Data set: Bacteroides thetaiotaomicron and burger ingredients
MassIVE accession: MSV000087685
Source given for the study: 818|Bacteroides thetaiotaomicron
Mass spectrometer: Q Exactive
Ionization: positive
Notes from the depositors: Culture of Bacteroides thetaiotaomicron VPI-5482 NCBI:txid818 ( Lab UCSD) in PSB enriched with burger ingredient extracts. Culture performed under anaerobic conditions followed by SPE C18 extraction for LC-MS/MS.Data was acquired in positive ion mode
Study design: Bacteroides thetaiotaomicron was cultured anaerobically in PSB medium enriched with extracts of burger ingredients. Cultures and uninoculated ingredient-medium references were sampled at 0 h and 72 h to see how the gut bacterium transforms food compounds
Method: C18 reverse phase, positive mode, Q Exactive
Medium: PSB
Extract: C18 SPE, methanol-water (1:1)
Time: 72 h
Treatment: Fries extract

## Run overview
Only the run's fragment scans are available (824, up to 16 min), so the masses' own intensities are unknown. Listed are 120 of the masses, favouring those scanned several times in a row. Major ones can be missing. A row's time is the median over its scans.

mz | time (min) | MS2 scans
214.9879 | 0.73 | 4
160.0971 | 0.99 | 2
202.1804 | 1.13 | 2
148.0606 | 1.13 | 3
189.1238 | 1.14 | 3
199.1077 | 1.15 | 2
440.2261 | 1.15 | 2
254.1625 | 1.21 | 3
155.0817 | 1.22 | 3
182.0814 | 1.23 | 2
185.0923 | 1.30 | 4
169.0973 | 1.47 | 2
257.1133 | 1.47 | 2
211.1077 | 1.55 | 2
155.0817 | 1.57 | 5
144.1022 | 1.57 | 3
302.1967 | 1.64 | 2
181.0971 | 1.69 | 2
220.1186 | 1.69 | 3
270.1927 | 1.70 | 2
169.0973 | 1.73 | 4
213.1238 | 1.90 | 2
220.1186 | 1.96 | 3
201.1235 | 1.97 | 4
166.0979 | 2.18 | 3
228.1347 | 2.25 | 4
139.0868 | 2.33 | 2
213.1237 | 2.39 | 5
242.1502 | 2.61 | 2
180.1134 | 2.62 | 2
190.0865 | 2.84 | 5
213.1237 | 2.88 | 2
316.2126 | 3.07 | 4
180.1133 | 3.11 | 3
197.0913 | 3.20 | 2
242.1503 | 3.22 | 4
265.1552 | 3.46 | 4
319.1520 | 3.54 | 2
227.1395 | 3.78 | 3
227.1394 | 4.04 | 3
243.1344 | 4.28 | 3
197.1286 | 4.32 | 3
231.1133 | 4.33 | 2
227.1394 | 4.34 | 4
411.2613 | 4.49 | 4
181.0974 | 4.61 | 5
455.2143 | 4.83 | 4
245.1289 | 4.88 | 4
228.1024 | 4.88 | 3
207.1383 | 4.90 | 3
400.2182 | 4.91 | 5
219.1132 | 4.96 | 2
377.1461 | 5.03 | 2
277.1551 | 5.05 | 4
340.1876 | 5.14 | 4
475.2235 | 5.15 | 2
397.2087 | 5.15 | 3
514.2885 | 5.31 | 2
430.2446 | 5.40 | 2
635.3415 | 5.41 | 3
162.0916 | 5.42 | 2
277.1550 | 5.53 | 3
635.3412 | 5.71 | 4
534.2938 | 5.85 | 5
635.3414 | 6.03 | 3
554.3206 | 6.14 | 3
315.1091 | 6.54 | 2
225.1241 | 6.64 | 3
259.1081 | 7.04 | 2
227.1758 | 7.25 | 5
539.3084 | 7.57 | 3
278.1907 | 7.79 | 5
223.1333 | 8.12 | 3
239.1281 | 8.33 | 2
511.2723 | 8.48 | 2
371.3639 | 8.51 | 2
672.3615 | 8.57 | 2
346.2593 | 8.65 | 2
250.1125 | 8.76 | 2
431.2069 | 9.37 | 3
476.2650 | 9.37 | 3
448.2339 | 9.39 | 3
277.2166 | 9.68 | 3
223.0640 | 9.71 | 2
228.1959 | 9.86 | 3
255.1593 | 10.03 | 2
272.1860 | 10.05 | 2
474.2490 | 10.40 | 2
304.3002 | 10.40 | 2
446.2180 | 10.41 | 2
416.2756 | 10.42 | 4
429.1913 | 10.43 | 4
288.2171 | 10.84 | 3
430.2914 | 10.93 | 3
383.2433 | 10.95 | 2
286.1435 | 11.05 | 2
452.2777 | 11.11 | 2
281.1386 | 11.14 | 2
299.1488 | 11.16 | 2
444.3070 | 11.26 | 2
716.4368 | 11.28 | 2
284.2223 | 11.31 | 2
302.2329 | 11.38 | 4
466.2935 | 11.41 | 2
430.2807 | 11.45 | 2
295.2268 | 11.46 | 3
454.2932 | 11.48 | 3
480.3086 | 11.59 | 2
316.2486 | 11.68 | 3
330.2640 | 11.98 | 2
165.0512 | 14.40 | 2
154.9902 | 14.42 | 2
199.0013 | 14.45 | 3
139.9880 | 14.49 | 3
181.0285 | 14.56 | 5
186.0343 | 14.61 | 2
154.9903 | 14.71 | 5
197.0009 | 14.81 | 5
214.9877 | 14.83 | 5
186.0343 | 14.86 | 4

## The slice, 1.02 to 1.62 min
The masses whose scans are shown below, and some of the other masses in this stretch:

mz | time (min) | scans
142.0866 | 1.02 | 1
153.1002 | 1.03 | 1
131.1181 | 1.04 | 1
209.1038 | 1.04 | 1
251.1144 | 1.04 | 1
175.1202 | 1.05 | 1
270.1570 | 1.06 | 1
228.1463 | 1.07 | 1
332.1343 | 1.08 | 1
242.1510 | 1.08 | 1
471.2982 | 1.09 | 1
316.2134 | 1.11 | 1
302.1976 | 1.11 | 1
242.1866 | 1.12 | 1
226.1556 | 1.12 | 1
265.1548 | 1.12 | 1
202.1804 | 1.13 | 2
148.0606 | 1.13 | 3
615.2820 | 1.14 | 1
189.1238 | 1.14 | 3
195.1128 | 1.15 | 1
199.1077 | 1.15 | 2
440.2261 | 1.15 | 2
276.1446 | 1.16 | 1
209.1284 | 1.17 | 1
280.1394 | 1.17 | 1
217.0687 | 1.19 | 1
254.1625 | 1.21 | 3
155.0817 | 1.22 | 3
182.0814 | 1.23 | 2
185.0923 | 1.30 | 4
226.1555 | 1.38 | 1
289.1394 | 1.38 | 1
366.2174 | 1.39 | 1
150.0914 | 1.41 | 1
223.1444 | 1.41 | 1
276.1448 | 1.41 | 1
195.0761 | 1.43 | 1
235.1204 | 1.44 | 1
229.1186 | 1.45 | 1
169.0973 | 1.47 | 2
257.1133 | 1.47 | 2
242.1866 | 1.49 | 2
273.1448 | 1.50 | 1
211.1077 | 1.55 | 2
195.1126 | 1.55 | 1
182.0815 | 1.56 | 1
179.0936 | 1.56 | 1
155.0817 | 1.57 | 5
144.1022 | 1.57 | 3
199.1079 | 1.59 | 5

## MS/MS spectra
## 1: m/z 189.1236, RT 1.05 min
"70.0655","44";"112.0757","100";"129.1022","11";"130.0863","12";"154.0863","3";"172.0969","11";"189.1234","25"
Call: Likely formula C8H16N2O3 ([M+H]+, ion C8H17N2O3+). Estimated probability 0.96.
Annotated peaks:
  m/z 70.0655 C4H8N+
  m/z 112.0757 C6H10NO+
  m/z 129.1022 C6H13N2O+
  m/z 130.0863 C6H12NO2+
  m/z 172.0969 C8H14NO3+
  m/z 189.1234 C8H17N2O3+ (precursor)
Chance of each structure for C8H16N2O3 [M+H]+:
  CC(=O)NCCCC(N)CC(=O)O (0.30)
  N-alpha-acetyllysine, CC(=O)NC(CCCCN)C(=O)O (0.11)
  something else (0.59)

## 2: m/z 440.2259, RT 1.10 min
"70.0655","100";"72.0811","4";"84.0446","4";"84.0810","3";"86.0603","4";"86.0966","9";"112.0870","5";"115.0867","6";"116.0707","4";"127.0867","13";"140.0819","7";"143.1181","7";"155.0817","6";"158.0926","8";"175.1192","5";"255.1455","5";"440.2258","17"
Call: Likely formula C18H29N7O6 ([M+H]+, ion C18H30N7O6+). Estimated probability 0.90.
Annotated peaks:
  m/z 70.0655 C4H8N+
  m/z 86.0966 C5H12N+
  m/z 112.0870 C5H10N3+
  m/z 115.0867 C5H11N2O+
  m/z 116.0707 C5H10NO2+
  m/z 127.0867 C6H11N2O+
  m/z 140.0819 C6H10N3O+
  m/z 143.1181 C7H15N2O+
  m/z 155.0817 C7H11N2O2+
  m/z 158.0926 C6H12N3O2+
  m/z 175.1192 C6H15N4O2+
  m/z 255.1455 C11H19N4O3+
  m/z 440.2258 C18H30N7O6+ (precursor)
Chance of each structure for C18H29N7O6 [M+H]+:
  N=C(N)NCCCC(NC(=O)C1CCCN1C(=O)CNC(=O)C1CCC(=O)N1)C(=O)O (in silico) (0.16)
  something else (0.84)

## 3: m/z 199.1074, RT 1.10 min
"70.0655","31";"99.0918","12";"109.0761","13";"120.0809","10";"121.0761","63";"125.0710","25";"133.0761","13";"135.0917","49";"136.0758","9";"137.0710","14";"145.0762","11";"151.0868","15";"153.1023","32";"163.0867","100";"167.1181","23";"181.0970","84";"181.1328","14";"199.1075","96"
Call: Likely formula C9H14N2O3 ([M+H]+, ion C9H15N2O3+). Estimated probability 0.95. Likely class: Diazines.
Annotated peaks:
  m/z 70.0655 C4H8N+
  m/z 99.0918 C5H11N2+
  m/z 109.0761 C6H9N2+
  m/z 120.0809 C8H10N+
  m/z 121.0761 C7H9N2+
  m/z 125.0710 C6H9N2O+
  m/z 133.0761 C8H9N2+
  m/z 135.0917 C8H11N2+
  m/z 136.0758 C8H10NO+
  m/z 137.0710 C7H9N2O+
  m/z 145.0762 C9H9N2+
  m/z 151.0868 C8H11N2O+
  m/z 153.1023 C8H13N2O+
  m/z 163.0867 C9H11N2O+
  m/z 181.0970 C9H13N2O2+
  m/z 199.1075 C9H15N2O3+ (precursor)
Chance of each structure for C9H14N2O3 [M+H]+:
  2-Methyl-3-(2',3',4'-trihydroxybutyl)pyrazine, Cc1nccnc1CC(O)C(O)CO (0.26)
  4-(6-methylpyrazin-2-yl)butane-1,2,3-triol, Cc1cncc(CC(O)C(O)CO)n1 (0.22)
  something else (0.52)

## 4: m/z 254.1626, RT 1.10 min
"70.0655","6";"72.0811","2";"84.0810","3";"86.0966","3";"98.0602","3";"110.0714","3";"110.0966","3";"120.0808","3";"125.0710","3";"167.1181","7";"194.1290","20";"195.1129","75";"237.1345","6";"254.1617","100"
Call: Tentatively Verpacamide A, NC(N)=NCCCC1NC(=O)C2CCCN2C1=O or a related isomer (C11H19N5O2, [M+H]+). Estimated probability 0.59. Likely class: Carboxylic acids and derivatives.
Annotated peaks:
  m/z 70.0655 C4H8N+
  m/z 84.0810 C5H10N+
  m/z 86.0966 C5H12N+
  m/z 110.0966 C7H12N+
  m/z 167.1181 C9H15N2O+
  m/z 194.1290 C10H16N3O+
  m/z 195.1129 C10H15N2O2+
  m/z 237.1345 C11H17N4O2+
  m/z 254.1617 C11H20N5O2+ (precursor)

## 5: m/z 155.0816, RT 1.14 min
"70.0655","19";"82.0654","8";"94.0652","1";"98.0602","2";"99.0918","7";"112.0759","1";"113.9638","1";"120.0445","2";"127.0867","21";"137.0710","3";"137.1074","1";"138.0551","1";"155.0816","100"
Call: Likely Cyclo-prolylglycine, O=C1NCC(=O)N2CCCC12 or a close isomer (C7H10N2O2, [M+H]+). Estimated probability 0.76. Likely class: Carboxylic acids and derivatives.
Annotated peaks:
  m/z 70.0655 C4H8N+
  m/z 82.0654 C5H8N+
  m/z 94.0652 C6H8N+
  m/z 98.0602 C5H8NO+
  m/z 99.0918 C5H11N2+
  m/z 112.0759 C6H10NO+
  m/z 120.0445 C7H6NO+
  m/z 127.0867 C6H11N2O+
  m/z 137.0710 C7H9N2O+
  m/z 138.0551 C7H8NO2+
  m/z 155.0816 C7H11N2O2+ (precursor)

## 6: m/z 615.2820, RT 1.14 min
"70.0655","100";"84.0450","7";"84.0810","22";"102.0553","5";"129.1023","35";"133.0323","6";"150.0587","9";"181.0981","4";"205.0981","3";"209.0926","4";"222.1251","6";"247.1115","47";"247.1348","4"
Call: Ion formula C26H43N6O9S+; adduct and structure open. Estimated probability 0.97. Likely class: Polypeptides.
Annotated peaks:
  m/z 70.0655 C4H8N+
  m/z 84.0450 C4H6NO+
  m/z 84.0810 C5H10N+
  m/z 102.0553 C4H8NO2+
  m/z 129.1023 C6H13N2O+
  m/z 133.0323 C5H9O2S+
  m/z 150.0587 C5H12NO2S+
  m/z 181.0981 C9H13N2O2+

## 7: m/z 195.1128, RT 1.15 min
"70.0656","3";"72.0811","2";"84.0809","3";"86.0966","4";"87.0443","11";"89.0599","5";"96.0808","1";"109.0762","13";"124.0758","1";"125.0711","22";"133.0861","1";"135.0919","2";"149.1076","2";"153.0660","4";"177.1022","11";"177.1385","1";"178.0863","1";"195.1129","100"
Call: Best ion formula, uncertain: C10H15N2O2+. Estimated probability 0.69.
Annotated peaks:
  m/z 70.0656 C4H8N+
  m/z 72.0811 C4H10N+
  m/z 84.0809 C5H10N+
  m/z 86.0966 C5H12N+
  m/z 87.0443 C4H7O2+
  m/z 96.0808 C6H10N+
  m/z 109.0762 C6H9N2+
  m/z 124.0758 C7H10NO+
  m/z 125.0711 C6H9N2O+
  m/z 135.0919 C8H11N2+
  m/z 149.1076 C9H13N2+
  m/z 153.0660 C7H9N2O2+
  m/z 177.1022 C10H13N2O+
  m/z 178.0863 C10H12NO2+
  m/z 195.1129 C10H15N2O2+ (precursor)

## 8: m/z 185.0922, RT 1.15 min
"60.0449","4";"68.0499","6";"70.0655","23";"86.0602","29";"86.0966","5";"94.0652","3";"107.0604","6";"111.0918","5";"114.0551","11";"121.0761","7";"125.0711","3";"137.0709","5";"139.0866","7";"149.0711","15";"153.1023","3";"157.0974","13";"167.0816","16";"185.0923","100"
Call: Ion formula C8H13N2O3+; adduct and structure open. Estimated probability 1.00. Likely class: Carboxylic acids and derivatives.
Annotated peaks:
  m/z 60.0449 C2H6NO+
  m/z 68.0499 C4H6N+
  m/z 70.0655 C4H8N+
  m/z 86.0602 C4H8NO+
  m/z 86.0966 C5H12N+
  m/z 94.0652 C6H8N+
  m/z 107.0604 C6H7N2+
  m/z 111.0918 C6H11N2+
  m/z 114.0551 C5H8NO2+
  m/z 121.0761 C7H9N2+
  m/z 125.0711 C6H9N2O+
  m/z 137.0709 C7H9N2O+
  m/z 139.0866 C7H11N2O+
  m/z 149.0711 C8H9N2O+
  m/z 157.0974 C7H13N2O2+
  m/z 167.0816 C8H11N2O2+
  m/z 185.0923 C8H13N2O3+ (precursor)
Chance of each structure for C8H12N2O3 [M+H]+:
  S,R,R-cyclo(Ala, OHPro), CC1N=C(O)C2CC(O)CN2C1=O (0.23)
  O=C1NC(CO)C(=O)N2CCCC12 (0.04)
  something else (0.73)

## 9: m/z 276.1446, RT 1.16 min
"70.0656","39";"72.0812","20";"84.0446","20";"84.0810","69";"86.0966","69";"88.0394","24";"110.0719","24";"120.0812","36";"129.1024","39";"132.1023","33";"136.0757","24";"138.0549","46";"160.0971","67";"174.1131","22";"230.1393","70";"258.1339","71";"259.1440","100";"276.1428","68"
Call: Comes out with scan 4, and the two masses fit one molecule, C11H19N5O2, as [M+H]+ there and [M+Na]+ here. Going by this scan only: Mass differences fit H2O to 258.1339, CH2O2 to 230.1393. Low-mass fragments fit 174.1131 C8H16NO3+, 160.0971 C7H14NO3+, 132.1023 C6H14NO2+, 129.1024 C6H13N2O+, 88.0394 C3H6NO2+, 86.0966 C5H12N+, 84.0810 C5H10N+, 84.0446 C4H6NO+, 72.0812 C4H10N+, 70.0656 C4H8N+. Often a marker: 86.0966 (leucine or isoleucine immonium), 84.0810 (lysine or pipecolate immonium), 84.0446 (glutamate or glutamine fragment); isomers are possible. Formula: undetermined. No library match.

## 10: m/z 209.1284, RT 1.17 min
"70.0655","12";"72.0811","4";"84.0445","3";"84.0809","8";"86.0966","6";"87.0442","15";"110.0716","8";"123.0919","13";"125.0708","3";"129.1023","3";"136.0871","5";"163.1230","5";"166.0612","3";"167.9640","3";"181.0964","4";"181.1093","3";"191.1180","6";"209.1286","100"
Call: Ion formula C11H17N2O2+; adduct and structure open. Estimated probability 0.92.
Annotated peaks:
  m/z 70.0655 C4H8N+
  m/z 72.0811 C4H10N+
  m/z 84.0445 C4H6NO+
  m/z 84.0809 C5H10N+
  m/z 86.0966 C5H12N+
  m/z 87.0442 C4H7O2+
  m/z 123.0919 C7H11N2+
  m/z 125.0708 C6H9N2O+
  m/z 129.1023 C6H13N2O+
  m/z 163.1230 C10H15N2+
  m/z 181.1093 C10H15NO2+•
  m/z 191.1180 C11H15N2O+
  m/z 209.1286 C11H17N2O2+ (precursor)

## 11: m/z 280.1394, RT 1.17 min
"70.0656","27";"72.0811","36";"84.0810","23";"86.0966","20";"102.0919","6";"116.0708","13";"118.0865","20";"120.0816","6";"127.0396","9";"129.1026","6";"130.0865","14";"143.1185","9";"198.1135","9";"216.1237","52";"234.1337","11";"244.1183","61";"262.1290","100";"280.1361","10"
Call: Likely formula C11H21NO7 ([M+H]+, ion C11H22NO7+). Estimated probability 0.98.
Annotated peaks:
  m/z 70.0656 C4H8N+
  m/z 72.0811 C4H10N+
  m/z 84.0810 C5H10N+
  m/z 86.0966 C5H12N+
  m/z 102.0919 C5H12NO+
  m/z 116.0708 C5H10NO2+
  m/z 118.0865 C5H12NO2+
  m/z 120.0816 C8H10N+
  m/z 127.0396 C6H7O3+
  m/z 130.0865 C6H12NO2+
  m/z 198.1135 C10H16NO3+
  m/z 216.1237 C10H18NO4+
  m/z 234.1337 C10H20NO5+
  m/z 244.1183 C11H18NO5+
  m/z 262.1290 C11H20NO6+
  m/z 280.1361 C11H22NO7+ (precursor)
Chance of each structure for C11H21NO7 [M+H]+:
  CC(C)C(NCC(=O)C(O)C(O)C(O)CO)C(=O)O (0.12)
  N-(1-Deoxy-1-fructosyl)valine, CC(C)C(NCC1(O)OC(CO)C(O)C1O)C(=O)O (0.08)
  N-(1-deoxy-fructopyranos-1-yl)-valine betaine, CC(C)C(NCC1(O)OCC(O)C(O)C1O)C(=O)O (0.06)
  CC(C)C(NC(C=O)C(O)C(O)C(O)CO)C(=O)O (0.05)
  something else (0.69)

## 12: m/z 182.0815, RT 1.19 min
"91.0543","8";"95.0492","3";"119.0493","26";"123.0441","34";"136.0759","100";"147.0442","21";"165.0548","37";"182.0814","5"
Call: Neutral formula C9H11NO3 ([M+H]+); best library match Tyrosine, SMILES NC(Cc1ccc(O)cc1)C(=O)O. Compound class: Organic acids and derivatives / Carboxylic acids and derivatives.
Annotated peaks:
  m/z 91.0543 C7H7+
  m/z 95.0492 C6H7O+
  m/z 119.0493 C8H7O+
  m/z 123.0441 C7H7O2+
  m/z 136.0759 C8H10NO+
  m/z 147.0442 C9H7O2+
  m/z 165.0548 C9H9O3+
  m/z 182.0814 C9H12NO3+ (precursor)

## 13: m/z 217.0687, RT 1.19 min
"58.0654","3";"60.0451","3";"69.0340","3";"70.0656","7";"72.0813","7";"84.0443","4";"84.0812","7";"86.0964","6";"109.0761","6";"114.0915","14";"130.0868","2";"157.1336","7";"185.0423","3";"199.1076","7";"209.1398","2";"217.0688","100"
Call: Mass differences fit CH4O to 185.0423. Low-mass fragments fit 109.0761 C6H9N2+, 84.0443 C4H6NO+, 70.0656 C4H8N+, 60.0451 C2H6NO+, 58.0654 C3H8N+. Often a marker: 84.0443 (glutamate or glutamine fragment), 70.0656 (proline immonium); isomers are possible. Formula: undetermined. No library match.

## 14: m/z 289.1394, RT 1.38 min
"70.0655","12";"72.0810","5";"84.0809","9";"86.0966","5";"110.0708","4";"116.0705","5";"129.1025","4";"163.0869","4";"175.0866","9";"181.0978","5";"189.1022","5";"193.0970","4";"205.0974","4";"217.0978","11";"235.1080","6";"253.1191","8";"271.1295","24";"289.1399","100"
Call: Likely formula C12H20N2O6 ([M+H]+, ion C12H21N2O6+). Estimated probability 0.96. Likely class: Diazines.
Annotated peaks:
  m/z 70.0655 C4H8N+
  m/z 72.0810 C4H10N+
  m/z 84.0809 C5H10N+
  m/z 86.0966 C5H12N+
  m/z 116.0705 C5H10NO2+
  m/z 129.1025 C6H13N2O+
  m/z 163.0869 C9H11N2O+
  m/z 175.0866 C10H11N2O+
  m/z 181.0978 C9H13N2O2+
  m/z 189.1022 C11H13N2O+
  m/z 193.0970 C10H13N2O2+
  m/z 205.0974 C11H13N2O2+
  m/z 217.0978 C12H13N2O2+
  m/z 235.1080 C12H15N2O3+
  m/z 253.1191 C12H17N2O4+
  m/z 271.1295 C12H19N2O5+
  m/z 289.1399 C12H21N2O6+ (precursor)
Chance of each structure for C12H20N2O6 [M+H]+:
  4-[6-(2,3,4-trihydroxybutyl)pyrazin-2-yl]butane-1,2,3-triol, OCC(O)C(O)Cc1cncc(CC(O)C(O)CO)n1 (0.09)
  4-[5-(2,3,4-trihydroxybutyl)pyrazin-2-yl]butane-1,2,3-triol, OCC(O)C(O)Cc1cnc(CC(O)C(O)CO)cn1 (in silico) (0.08)
  1-[5-(3,4-dihydroxybutyl)pyrazin-2-yl]butane-1,2,3,4-tetrol, OCC(O)CCc1cnc(C(O)C(O)C(O)CO)cn1 (0.04)
  something else (0.79)

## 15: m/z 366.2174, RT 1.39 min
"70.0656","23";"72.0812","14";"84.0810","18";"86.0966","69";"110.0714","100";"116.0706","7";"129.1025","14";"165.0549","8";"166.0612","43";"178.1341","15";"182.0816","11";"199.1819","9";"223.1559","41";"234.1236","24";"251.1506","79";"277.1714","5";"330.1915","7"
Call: Low-mass fragments fit 129.1025 C6H13N2O+, 116.0706 C5H10NO2+, 110.0714 C5H8N3+, 86.0966 C5H12N+, 84.0810 C5H10N+, 72.0812 C4H10N+, 70.0656 C4H8N+. Often a marker: 110.0714 (histidine immonium), 86.0966 (leucine or isoleucine immonium), 84.0810 (lysine or pipecolate immonium); isomers are possible. Candidate ion formulas, none certain: C14H32N5O4S+ 0.48. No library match.

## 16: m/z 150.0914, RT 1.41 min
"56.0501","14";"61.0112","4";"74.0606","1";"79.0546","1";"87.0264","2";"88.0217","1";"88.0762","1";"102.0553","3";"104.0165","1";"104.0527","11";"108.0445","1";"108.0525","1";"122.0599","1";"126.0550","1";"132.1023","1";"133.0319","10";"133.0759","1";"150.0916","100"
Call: Best ion formula, uncertain: C9H12NO+. The call may need more than this one scan.

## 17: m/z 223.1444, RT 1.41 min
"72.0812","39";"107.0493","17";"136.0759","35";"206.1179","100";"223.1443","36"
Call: Ion formula C12H19N2O2+; adduct and structure open. Estimated probability 1.00.
Annotated peaks:
  m/z 72.0812 C4H10N+
  m/z 107.0493 C7H7O+
  m/z 136.0759 C8H10NO+
  m/z 206.1179 C12H16NO2+
  m/z 223.1443 C12H19N2O2+ (precursor)

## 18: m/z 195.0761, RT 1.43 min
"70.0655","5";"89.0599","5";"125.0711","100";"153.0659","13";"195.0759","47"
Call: Tentatively O=C(O)CC1NC(=O)C2CCCN2C1=O or a related isomer (C9H12N2O4, [M+H-H2O]+). Estimated probability 0.58.
Annotated peaks:
  m/z 70.0655 C4H8N+
  m/z 125.0711 C6H9N2O+
  m/z 153.0659 C7H9N2O2+
  m/z 195.0759 C9H11N2O3+ (precursor)

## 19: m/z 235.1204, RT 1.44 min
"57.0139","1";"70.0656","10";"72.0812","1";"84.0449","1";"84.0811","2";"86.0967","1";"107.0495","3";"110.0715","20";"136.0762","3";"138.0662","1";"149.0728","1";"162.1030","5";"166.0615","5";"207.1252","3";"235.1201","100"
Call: [M+H]+ of C11H14N4O2. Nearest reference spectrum Cyclo(his-pro), O=C1NC(Cc2cnc[nH]2)C(=O)N2CCCC12; the fit is partial, so an isomer is as likely.
Annotated peaks:
  m/z 70.0656 C4H8N+
  m/z 110.0715 C5H8N3+
  m/z 138.0662 C6H8N3O+
  m/z 162.1030 C9H12N3+
  m/z 166.0615 C7H8N3O2+
  m/z 207.1252 C10H15N4O+
  m/z 235.1201 C11H15N4O2+ (precursor)

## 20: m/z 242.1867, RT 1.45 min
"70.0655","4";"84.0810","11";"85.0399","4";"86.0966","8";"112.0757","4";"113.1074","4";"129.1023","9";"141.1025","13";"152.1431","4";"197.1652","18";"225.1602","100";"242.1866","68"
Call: Likely formula C12H23N3O2 ([M+H]+, ion C12H24N3O2+). Estimated probability 0.74.
Annotated peaks:
  m/z 84.0810 C5H10N+
  m/z 85.0399 C3H5N2O+
  m/z 86.0966 C5H12N+
  m/z 112.0757 C6H10NO+
  m/z 129.1023 C6H13N2O+
  m/z 141.1025 C7H13N2O+
  m/z 152.1431 C10H18N+
  m/z 197.1652 C11H21N2O+
  m/z 225.1602 C12H21N2O2+
  m/z 242.1866 C12H24N3O2+ (precursor)
Chance of each structure for C12H23N3O2 [M+H]+:
  3-(4-aminobutyl)-6-(2-methylpropyl)piperazine-2,5-dione, CC(C)CC1NC(=O)C(CCCCN)NC1=O (0.40)
  3-(4-aminobutyl)-6-[(2S)-butan-2-yl]piperazine-2,5-dione, CCC(C)C1NC(=O)C(CCCCN)NC1=O (in silico) (0.10)
  something else (0.50)

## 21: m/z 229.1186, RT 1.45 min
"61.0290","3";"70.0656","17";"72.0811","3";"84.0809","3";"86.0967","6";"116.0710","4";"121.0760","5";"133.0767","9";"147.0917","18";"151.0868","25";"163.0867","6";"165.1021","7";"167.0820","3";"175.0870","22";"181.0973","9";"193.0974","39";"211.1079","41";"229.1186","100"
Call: Likely formula C10H16N2O4 ([M+H]+, ion C10H17N2O4+). Estimated probability 0.99.
Annotated peaks:
  m/z 61.0290 C2H5O2+
  m/z 70.0656 C4H8N+
  m/z 72.0811 C4H10N+
  m/z 84.0809 C5H10N+
  m/z 86.0967 C5H12N+
  m/z 116.0710 C5H10NO2+
  m/z 121.0760 C7H9N2+
  m/z 133.0767 C8H9N2+
  m/z 147.0917 C9H11N2+
  m/z 151.0868 C8H11N2O+
  m/z 163.0867 C9H11N2O+
  m/z 165.1021 C9H13N2O+
  m/z 167.0820 C8H11N2O2+
  m/z 175.0870 C10H11N2O+
  m/z 181.0973 C9H13N2O2+
  m/z 193.0974 C10H13N2O2+
  m/z 211.1079 C10H15N2O3+
  m/z 229.1186 C10H17N2O4+ (precursor)

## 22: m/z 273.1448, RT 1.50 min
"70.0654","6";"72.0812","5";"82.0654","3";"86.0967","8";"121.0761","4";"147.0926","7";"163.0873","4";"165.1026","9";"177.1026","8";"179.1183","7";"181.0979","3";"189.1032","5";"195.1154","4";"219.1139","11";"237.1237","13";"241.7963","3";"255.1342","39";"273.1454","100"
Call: Likely formula C12H20N2O5 ([M+H]+, ion C12H21N2O5+). Estimated probability 0.96. Likely class: Diazines.
Annotated peaks:
  m/z 70.0654 C4H8N+
  m/z 72.0812 C4H10N+
  m/z 82.0654 C5H8N+
  m/z 86.0967 C5H12N+
  m/z 121.0761 C7H9N2+
  m/z 147.0926 C9H11N2+
  m/z 163.0873 C9H11N2O+
  m/z 165.1026 C9H13N2O+
  m/z 177.1026 C10H13N2O+
  m/z 179.1183 C10H15N2O+
  m/z 181.0979 C9H13N2O2+
  m/z 189.1032 C11H13N2O+
  m/z 219.1139 C12H15N2O2+
  m/z 237.1237 C12H17N2O3+
  m/z 255.1342 C12H19N2O4+
  m/z 273.1454 C12H21N2O5+ (precursor)
Chance of each structure for C12H20N2O5 [M+H]+:
  4-[5-(3,4-dihydroxybutyl)pyrazin-2-yl]butane-1,2,3-triol, OCC(O)CCc1cnc(CC(O)C(O)CO)cn1 (0.22)
  1-[6-(4-hydroxybutyl)pyrazin-2-yl]butane-1,2,3,4-tetrol, OCCCCc1cncc(C(O)C(O)C(O)CO)n1 (0.06)
  4-[6-(2,3-dihydroxybutyl)pyrazin-2-yl]butane-1,2,3-triol, CC(O)C(O)Cc1cncc(CC(O)C(O)CO)n1 (0.04)
  4-[5-(2,3-dihydroxybutyl)pyrazin-2-yl]butane-1,2,3-triol, CC(O)C(O)Cc1cnc(CC(O)C(O)CO)cn1 (0.03)
  something else (0.65)

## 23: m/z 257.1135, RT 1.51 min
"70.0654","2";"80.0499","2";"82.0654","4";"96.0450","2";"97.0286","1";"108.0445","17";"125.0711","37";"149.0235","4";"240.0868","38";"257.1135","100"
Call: Tentatively 1-(beta-Ribofuranosyl)-1,4-dihydronicotinamide, NC(=O)C1=CN(C2OC(CO)C(O)C2O)C=CC1 (C11H16N2O5, [M+H]+). Estimated probability 0.58.
Annotated peaks:
  m/z 70.0654 C4H8N+
  m/z 80.0499 C5H6N+
  m/z 82.0654 C5H8N+
  m/z 96.0450 C5H6NO+
  m/z 108.0445 C6H6NO+
  m/z 125.0711 C6H9N2O+
  m/z 149.0235 C8H5O3+
  m/z 240.0868 C11H14NO5+
  m/z 257.1135 C11H17N2O5+ (precursor)
Chance of each structure for C11H16N2O5 [M+H]+:
  1-(beta-Ribofuranosyl)-1,4-dihydronicotinamide, NC(=O)C1=CN(C2OC(CO)C(O)C2O)C=CC1 (0.58)
  NC(=O)C1=CN(C2(O)COC(CO)C2O)C=CC1 (0.03)
  something else (0.39)

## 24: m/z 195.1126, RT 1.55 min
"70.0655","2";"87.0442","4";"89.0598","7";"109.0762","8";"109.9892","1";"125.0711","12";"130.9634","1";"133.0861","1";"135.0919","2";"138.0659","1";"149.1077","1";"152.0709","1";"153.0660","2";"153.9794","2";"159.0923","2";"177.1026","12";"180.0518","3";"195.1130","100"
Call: Best ion formula, uncertain: C10H15N2O2+. Estimated probability 0.69.
Annotated peaks:
  m/z 70.0655 C4H8N+
  m/z 87.0442 C4H7O2+
  m/z 109.0762 C6H9N2+
  m/z 125.0711 C6H9N2O+
  m/z 135.0919 C8H11N2+
  m/z 149.1077 C9H13N2+
  m/z 152.0709 C8H10NO2+
  m/z 153.0660 C7H9N2O2+
  m/z 159.0923 C10H11N2+
  m/z 177.1026 C10H13N2O+
  m/z 195.1130 C10H15N2O2+ (precursor)

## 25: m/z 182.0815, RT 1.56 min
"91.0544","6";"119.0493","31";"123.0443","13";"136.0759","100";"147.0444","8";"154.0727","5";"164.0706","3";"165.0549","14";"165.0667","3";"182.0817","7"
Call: Putatively Tyrosine (C9H11NO3, [M+H]+): NC(Cc1ccc(O)cc1)C(=O)O Regioisomers cannot be ruled out by MS2. Class: Organic acids and derivatives > Carboxylic acids and derivatives.
Annotated peaks:
  m/z 91.0544 C7H7+
  m/z 119.0493 C8H7O+
  m/z 123.0443 C7H7O2+
  m/z 136.0759 C8H10NO+
  m/z 147.0444 C9H7O2+
  m/z 165.0549 C9H9O3+
  m/z 182.0817 C9H12NO3+ (precursor)

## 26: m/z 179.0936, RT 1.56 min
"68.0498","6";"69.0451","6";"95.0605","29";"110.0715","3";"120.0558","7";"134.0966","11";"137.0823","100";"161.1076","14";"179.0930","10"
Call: Likely formula C8H10N4O ([M+H]+, ion C8H11N4O+). Estimated probability 0.90.
Annotated peaks:
  m/z 68.0498 C4H6N+
  m/z 69.0451 C3H5N2+
  m/z 95.0605 C5H7N2+
  m/z 120.0558 C6H6N3+
  m/z 137.0823 C6H9N4+
  m/z 179.0930 C8H11N4O+ (precursor)

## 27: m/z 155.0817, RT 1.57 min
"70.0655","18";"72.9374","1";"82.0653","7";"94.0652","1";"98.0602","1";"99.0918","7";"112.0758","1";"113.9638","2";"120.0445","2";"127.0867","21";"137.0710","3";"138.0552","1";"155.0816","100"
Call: Likely Cyclo-prolylglycine, O=C1NCC(=O)N2CCCC12 or a close isomer (C7H10N2O2, [M+H]+). Estimated probability 0.76. Likely class: Carboxylic acids and derivatives.
Annotated peaks:
  m/z 70.0655 C4H8N+
  m/z 82.0653 C5H8N+
  m/z 94.0652 C6H8N+
  m/z 98.0602 C5H8NO+
  m/z 99.0918 C5H11N2+
  m/z 112.0758 C6H10NO+
  m/z 120.0445 C7H6NO+
  m/z 127.0867 C6H11N2O+
  m/z 137.0710 C7H9N2O+
  m/z 138.0552 C7H8NO2+
  m/z 155.0816 C7H11N2O2+ (precursor)

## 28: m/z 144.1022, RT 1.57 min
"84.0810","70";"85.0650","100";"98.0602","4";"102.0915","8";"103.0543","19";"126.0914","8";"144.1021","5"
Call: Ion formula C7H14NO2+; adduct and structure open. Estimated probability 1.00.
Annotated peaks:
  m/z 84.0810 C5H10N+
  m/z 85.0650 C5H9O+
  m/z 98.0602 C5H8NO+
  m/z 102.0915 C5H12NO+
  m/z 126.0914 C7H12NO+
  m/z 144.1021 C7H14NO2+ (precursor)

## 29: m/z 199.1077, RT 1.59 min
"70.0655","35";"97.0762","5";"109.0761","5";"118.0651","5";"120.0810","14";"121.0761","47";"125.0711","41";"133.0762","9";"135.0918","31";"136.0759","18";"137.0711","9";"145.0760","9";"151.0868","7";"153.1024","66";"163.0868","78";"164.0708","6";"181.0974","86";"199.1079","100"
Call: Likely formula C9H14N2O3 ([M+H]+, ion C9H15N2O3+). Estimated probability 0.96.
Annotated peaks:
  m/z 70.0655 C4H8N+
  m/z 97.0762 C5H9N2+
  m/z 109.0761 C6H9N2+
  m/z 118.0651 C8H8N+
  m/z 120.0810 C8H10N+
  m/z 121.0761 C7H9N2+
  m/z 125.0711 C6H9N2O+
  m/z 133.0762 C8H9N2+
  m/z 135.0918 C8H11N2+
  m/z 136.0759 C8H10NO+
  m/z 137.0711 C7H9N2O+
  m/z 145.0760 C9H9N2+
  m/z 151.0868 C8H11N2O+
  m/z 153.1024 C8H13N2O+
  m/z 163.0868 C9H11N2O+
  m/z 164.0708 C9H10NO2+
  m/z 181.0974 C9H13N2O2+
  m/z 199.1079 C9H15N2O3+ (precursor)
Chance of each structure for C9H14N2O3 [M+H]+:
  2-Methyl-3-(2',3',4'-trihydroxybutyl)pyrazine, Cc1nccnc1CC(O)C(O)CO (0.26)
  4-(6-methylpyrazin-2-yl)butane-1,2,3-triol, Cc1cncc(CC(O)C(O)CO)n1 (0.22)
  something else (0.52)

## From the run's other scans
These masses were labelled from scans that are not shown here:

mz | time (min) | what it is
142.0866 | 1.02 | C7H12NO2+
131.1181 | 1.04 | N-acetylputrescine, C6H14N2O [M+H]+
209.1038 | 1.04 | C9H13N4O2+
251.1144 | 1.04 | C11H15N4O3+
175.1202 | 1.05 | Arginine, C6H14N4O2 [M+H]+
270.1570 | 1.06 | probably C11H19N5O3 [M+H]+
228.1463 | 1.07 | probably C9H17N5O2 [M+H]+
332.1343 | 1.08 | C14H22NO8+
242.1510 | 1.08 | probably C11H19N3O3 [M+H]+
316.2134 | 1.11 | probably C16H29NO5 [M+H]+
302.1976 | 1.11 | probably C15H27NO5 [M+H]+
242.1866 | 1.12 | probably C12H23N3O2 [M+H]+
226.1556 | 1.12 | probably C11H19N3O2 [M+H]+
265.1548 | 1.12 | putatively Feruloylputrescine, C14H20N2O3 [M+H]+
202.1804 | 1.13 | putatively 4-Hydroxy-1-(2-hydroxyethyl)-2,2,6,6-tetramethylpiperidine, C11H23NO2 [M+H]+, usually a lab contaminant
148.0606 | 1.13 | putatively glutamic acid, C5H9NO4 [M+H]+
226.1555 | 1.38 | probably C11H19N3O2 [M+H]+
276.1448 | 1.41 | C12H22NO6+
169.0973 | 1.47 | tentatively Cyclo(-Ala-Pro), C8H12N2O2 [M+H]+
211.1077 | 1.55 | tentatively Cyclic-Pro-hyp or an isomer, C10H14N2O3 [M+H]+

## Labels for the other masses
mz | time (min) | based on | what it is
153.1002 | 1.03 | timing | probably [M+Na]+ of the molecule that gives 131.1181 (N-acetylputrescine)
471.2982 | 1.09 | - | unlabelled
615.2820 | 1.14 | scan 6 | C26H43N6O9S+
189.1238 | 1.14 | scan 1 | probably C8H16N2O3 [M+H]+
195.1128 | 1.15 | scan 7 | tentatively C10H15N2O2+
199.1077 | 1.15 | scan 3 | probably C9H14N2O3 [M+H]+
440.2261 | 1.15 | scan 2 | probably C18H29N7O6 [M+H]+
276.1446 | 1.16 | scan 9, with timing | probably [M+Na]+ of the molecule that gives 254.1625 (tentatively Verpacamide A or an isomer)
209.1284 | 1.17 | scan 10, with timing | probably [M+H-NH3]+ of the molecule that gives 226.1556 (C11H19N3O2)
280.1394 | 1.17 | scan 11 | probably C11H21NO7 [M+H]+
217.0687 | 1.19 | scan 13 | unlabelled
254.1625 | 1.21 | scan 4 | tentatively Verpacamide A or an isomer, C11H19N5O2 [M+H]+
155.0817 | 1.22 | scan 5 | likely Cyclo-prolylglycine or an isomer, C7H10N2O2 [M+H]+
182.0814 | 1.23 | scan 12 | putatively Tyrosine, C9H11NO3 [M+H]+
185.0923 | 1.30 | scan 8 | C8H13N2O3+
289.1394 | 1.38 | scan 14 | probably C12H20N2O6 [M+H]+
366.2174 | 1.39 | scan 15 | unlabelled
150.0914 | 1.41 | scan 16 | tentatively C9H12NO+
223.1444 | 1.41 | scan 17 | C12H19N2O2+
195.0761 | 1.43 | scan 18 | tentatively O=C(O)CC1NC(=O)C2CCCN2C1=O or an isomer, C9H12N2O4 [M+H-H2O]+
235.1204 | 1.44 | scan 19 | tentatively Cyclo(his-pro) or an isomer, C11H14N4O2 [M+H]+
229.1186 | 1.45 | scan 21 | probably C10H16N2O4 [M+H]+
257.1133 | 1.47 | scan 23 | tentatively 1-(beta-Ribofuranosyl)-1,4-dihydronicotinamide, C11H16N2O5 [M+H]+
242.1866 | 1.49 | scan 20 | probably C12H23N3O2 [M+H]+
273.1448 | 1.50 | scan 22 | probably C12H20N2O5 [M+H]+
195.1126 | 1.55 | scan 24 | tentatively C10H15N2O2+
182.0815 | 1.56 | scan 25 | putatively Tyrosine, C9H11NO3 [M+H]+
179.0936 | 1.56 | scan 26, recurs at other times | probably C8H10N4O [M+H]+ (perhaps background, or a peak's tail)
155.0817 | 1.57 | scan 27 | likely Cyclo-prolylglycine or an isomer, C7H10N2O2 [M+H]+
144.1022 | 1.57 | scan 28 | C7H14NO2+
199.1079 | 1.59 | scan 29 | probably C9H14N2O3 [M+H]+

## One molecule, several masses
- At 1.04 min, 2 masses probably come from one molecule, N-acetylputrescine (C6H14N2O): 131.1181 [M+H]+ and 153.1002 [M+Na]+.
- At 1.12 min, 2 masses probably come from one molecule, C11H19N3O2: 226.1556 [M+H]+ and 209.1284 [M+H-NH3]+.
- At 1.21 min, 2 masses probably come from one molecule, tentatively Verpacamide A or an isomer (C11H19N5O2): 254.1625 [M+H]+ and 276.1446 [M+Na]+.